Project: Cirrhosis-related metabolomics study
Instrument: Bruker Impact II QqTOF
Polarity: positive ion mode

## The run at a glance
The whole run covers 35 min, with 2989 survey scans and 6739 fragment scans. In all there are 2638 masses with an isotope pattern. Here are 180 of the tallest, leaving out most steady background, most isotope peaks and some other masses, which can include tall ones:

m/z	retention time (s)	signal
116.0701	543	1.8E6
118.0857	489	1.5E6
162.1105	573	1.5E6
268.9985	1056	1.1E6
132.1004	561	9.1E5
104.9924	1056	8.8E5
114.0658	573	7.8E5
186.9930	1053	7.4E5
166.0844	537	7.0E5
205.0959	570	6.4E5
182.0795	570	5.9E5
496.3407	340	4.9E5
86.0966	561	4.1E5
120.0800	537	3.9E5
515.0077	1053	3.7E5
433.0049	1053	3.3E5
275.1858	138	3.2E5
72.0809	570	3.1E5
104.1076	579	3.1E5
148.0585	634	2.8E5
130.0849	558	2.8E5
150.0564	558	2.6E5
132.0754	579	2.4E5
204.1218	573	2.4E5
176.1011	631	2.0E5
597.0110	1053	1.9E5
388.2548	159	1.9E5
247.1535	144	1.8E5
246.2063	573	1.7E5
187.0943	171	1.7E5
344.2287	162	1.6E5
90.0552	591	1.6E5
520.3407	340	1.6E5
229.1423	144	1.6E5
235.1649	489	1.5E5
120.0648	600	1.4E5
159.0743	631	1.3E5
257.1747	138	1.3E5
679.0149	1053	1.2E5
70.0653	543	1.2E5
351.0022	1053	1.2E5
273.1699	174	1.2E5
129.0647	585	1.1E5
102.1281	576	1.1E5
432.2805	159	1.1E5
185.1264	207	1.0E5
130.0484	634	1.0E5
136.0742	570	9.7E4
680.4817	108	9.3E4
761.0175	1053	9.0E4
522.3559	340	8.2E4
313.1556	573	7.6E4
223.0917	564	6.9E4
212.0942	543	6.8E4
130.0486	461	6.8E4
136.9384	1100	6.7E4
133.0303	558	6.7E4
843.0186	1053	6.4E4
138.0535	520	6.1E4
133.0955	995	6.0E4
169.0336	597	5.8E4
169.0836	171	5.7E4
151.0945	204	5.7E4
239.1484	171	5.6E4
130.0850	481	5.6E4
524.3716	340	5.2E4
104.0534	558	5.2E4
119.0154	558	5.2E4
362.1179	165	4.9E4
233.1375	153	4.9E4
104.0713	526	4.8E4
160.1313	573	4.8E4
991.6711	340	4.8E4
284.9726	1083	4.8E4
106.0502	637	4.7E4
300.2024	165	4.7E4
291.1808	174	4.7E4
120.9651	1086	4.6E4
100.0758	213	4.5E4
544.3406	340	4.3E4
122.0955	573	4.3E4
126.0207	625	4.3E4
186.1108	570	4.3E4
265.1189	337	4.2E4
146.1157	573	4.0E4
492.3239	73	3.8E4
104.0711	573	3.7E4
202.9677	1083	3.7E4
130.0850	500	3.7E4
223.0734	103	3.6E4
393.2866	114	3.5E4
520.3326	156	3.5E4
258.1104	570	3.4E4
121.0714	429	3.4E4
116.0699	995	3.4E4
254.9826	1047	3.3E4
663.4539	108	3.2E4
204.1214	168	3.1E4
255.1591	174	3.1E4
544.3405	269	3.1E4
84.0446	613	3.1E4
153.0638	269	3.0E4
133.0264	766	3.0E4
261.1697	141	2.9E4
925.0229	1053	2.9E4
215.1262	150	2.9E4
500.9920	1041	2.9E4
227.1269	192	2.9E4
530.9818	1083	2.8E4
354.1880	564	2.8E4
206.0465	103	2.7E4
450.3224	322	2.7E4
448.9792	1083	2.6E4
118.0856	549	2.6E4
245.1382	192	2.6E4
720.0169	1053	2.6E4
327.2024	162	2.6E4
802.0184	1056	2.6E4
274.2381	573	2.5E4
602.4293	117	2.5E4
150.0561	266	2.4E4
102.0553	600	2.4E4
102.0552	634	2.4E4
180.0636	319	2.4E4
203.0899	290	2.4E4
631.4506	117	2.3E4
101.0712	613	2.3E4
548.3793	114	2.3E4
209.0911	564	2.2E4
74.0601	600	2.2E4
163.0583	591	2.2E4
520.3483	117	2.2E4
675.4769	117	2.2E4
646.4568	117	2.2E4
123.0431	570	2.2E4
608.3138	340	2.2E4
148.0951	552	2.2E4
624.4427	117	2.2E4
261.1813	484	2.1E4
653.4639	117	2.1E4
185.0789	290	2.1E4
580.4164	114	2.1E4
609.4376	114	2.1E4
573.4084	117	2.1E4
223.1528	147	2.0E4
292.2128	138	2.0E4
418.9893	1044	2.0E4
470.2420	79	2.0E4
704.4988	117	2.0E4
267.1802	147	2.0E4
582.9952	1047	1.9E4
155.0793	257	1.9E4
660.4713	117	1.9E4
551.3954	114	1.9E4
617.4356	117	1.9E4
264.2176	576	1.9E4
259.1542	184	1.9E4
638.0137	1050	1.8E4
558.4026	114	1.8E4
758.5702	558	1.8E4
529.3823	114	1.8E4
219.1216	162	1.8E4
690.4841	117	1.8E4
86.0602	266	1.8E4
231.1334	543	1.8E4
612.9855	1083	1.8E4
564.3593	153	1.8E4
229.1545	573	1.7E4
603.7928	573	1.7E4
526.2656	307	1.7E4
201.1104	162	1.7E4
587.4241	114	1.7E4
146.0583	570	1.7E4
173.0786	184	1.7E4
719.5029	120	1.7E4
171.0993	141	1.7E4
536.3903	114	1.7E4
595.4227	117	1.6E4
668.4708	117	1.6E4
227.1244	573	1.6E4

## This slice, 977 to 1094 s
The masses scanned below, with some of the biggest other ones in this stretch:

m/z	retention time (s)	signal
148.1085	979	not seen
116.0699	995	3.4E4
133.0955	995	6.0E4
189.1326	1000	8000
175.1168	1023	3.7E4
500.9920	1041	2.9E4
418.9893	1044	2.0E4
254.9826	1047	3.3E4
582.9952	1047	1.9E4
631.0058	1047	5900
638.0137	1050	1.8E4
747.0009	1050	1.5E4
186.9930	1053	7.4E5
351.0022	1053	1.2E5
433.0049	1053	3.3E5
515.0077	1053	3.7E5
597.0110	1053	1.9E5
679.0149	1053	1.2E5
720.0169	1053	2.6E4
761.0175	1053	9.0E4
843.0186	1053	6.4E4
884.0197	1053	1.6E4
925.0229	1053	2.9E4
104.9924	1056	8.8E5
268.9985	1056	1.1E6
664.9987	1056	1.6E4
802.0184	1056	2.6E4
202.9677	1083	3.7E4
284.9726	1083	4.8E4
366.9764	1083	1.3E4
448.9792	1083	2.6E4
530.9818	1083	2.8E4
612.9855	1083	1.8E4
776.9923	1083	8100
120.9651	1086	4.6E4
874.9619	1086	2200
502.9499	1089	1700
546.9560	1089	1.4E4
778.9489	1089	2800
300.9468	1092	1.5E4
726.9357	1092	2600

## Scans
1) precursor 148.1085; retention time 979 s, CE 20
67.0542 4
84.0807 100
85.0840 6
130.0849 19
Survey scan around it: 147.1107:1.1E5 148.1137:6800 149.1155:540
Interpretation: Best ion formula, uncertain: C5H14N3O2+. Another ion of the same compound would help confirm this.

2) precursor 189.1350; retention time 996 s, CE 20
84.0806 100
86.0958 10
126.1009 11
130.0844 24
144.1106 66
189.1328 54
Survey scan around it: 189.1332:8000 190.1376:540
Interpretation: Ion formula C7H17N4O2+; adduct and structure open. (p = 1.00). Class: Carboxylic acids and derivatives.
Fragment ions: 189.1328 C7H17N4O2+ (precursor) | 126.1009 C6H12N3+ loss of CH5NO2 | 86.0958 C5H12N+ loss of C2H5N3O2 | 84.0806 C5H10N+ loss of C2H7N3O2

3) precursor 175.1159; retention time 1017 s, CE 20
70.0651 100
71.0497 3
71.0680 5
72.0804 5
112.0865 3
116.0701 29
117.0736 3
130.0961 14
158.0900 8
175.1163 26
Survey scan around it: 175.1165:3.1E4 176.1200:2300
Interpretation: Tentatively Arginine, NC(N)=NCCCC(N)C(=O)O or a related isomer (C6H14N4O2, [M+H]+). (p = 0.67).
Structure candidates for C6H14N4O2 [M+H]+, most likely first: Arginine, NC(N)=NCCCC(N)C(=O)O: 34% | none of these: 66%
Fragment ions: 130.0961 C5H12N3O+ loss of CH3NO | 116.0701 C5H10NO2+ loss of CH5N3 | 72.0804 C4H10N+ loss of C2H5N3O2 | 70.0651 C4H8N+ loss of C2H7N3O2

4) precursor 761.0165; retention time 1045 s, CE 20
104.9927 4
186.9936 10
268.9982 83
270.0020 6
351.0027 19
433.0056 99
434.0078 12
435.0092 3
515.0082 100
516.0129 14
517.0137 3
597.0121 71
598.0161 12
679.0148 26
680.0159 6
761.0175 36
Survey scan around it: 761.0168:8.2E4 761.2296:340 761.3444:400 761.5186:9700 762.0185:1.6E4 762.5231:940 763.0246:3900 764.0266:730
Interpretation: Probably not a sample metabolite as such: salt cluster ion, C18H27O18Na10+. (p = 0.67)

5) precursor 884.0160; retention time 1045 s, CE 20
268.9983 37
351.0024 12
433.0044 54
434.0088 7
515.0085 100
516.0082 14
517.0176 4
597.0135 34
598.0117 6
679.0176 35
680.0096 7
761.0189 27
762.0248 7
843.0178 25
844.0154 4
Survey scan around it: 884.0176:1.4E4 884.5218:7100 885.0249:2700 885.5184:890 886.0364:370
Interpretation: Reads as multiply charged ion. Another ion of the same compound would help confirm this. (p = 0.90)

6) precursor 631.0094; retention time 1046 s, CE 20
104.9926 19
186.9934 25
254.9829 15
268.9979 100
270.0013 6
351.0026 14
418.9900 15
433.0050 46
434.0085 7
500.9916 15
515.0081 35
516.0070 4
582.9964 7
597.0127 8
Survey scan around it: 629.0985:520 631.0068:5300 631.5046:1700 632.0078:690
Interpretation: Reads as multiply charged ion. Another ion of the same compound would help confirm this. (p = 0.90)

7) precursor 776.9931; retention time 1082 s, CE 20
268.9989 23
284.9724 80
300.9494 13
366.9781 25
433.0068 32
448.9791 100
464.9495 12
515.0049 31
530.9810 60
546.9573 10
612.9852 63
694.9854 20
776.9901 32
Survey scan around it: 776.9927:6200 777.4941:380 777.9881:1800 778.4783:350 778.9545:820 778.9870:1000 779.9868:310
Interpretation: Probably not a sample metabolite as such: salt cluster ion, C16H27O20PNa9+. (p = 0.86)

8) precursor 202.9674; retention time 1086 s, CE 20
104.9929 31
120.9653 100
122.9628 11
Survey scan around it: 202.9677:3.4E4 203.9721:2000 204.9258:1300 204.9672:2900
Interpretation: Probably not a sample metabolite as such: salt cluster ion, C2H6O6PNa2+. (p = 0.97)

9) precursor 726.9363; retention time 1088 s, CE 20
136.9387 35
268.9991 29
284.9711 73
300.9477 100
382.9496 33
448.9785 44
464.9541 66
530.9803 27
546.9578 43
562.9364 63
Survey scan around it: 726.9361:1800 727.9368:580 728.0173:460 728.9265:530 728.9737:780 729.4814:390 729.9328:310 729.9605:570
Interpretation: Probably not a sample metabolite as such: salt cluster ion, C14H24O18PNa6K2+. (p = 0.88)

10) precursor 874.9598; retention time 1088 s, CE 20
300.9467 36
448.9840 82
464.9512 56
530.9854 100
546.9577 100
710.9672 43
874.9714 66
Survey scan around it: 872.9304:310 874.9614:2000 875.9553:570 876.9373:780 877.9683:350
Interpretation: Probably not a sample metabolite as such: salt cluster ion, C18H30O22PNa9K+. (p = 0.72)

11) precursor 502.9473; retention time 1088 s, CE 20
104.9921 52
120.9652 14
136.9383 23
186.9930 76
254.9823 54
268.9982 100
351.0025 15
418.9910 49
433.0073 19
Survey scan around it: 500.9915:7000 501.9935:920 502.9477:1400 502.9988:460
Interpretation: Probably not a sample metabolite as such: salt cluster ion, C10H12O10F3Na5K+. (p = 0.50)

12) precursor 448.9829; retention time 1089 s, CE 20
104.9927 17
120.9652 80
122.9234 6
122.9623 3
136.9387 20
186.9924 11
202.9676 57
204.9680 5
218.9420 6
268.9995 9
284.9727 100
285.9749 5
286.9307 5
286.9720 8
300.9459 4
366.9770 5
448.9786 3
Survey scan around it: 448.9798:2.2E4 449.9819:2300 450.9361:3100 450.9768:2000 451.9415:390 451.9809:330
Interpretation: Reads as inorganic or metal-containing ion. (p = 0.80)

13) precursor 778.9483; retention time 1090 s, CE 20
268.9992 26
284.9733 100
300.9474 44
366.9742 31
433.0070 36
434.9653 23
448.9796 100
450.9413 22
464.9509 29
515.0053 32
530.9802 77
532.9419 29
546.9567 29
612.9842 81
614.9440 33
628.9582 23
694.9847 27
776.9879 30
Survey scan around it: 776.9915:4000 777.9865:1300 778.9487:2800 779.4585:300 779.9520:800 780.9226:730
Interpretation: Probably not a sample metabolite as such: salt cluster ion, C15H25O20PNa8K+. (p = 0.89)

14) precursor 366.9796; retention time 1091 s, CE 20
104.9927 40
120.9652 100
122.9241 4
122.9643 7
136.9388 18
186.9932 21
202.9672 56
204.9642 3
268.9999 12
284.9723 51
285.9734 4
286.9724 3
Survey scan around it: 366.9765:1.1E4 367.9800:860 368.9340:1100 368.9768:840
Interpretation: Reads as inorganic or metal-containing ion. (p = 0.80)

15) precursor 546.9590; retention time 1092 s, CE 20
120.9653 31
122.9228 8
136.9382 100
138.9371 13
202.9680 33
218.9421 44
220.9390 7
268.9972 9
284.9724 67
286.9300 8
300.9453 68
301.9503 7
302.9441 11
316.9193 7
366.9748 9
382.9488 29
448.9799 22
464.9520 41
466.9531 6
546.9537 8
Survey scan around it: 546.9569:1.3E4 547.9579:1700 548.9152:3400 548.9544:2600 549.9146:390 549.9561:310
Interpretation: Reads as inorganic or metal-containing ion. (p = 0.80)

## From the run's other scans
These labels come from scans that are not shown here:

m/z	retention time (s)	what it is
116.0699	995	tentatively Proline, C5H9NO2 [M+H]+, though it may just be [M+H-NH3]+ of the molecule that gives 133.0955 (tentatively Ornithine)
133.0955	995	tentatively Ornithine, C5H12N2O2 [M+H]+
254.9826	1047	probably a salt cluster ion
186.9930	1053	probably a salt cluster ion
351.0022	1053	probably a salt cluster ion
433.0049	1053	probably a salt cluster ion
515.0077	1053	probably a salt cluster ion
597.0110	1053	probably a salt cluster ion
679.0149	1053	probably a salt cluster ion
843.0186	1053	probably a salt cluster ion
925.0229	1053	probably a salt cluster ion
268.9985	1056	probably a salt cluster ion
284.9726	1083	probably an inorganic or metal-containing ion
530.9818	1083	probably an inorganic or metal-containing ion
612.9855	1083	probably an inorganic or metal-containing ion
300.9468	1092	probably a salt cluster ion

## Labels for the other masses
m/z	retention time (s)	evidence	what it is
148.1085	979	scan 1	tentatively C5H14N3O2+ (not in the survey scan, so doubtful)
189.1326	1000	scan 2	C7H17N4O2+
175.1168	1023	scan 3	tentatively Arginine or an isomer, C6H14N4O2 [M+H]+
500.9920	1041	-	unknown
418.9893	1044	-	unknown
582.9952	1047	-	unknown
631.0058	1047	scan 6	probably a multiply charged ion
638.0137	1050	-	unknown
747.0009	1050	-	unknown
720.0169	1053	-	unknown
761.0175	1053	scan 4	probably a salt cluster ion
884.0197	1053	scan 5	probably a multiply charged ion
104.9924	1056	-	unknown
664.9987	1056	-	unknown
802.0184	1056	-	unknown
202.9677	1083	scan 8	probably a salt cluster ion
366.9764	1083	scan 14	probably an inorganic or metal-containing ion
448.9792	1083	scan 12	probably an inorganic or metal-containing ion
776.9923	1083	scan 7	probably a salt cluster ion
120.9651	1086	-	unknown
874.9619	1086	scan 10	probably a salt cluster ion
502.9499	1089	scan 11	probably a salt cluster ion
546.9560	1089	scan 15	probably an inorganic or metal-containing ion
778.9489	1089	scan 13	probably a salt cluster ion
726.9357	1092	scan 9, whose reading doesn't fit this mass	unknown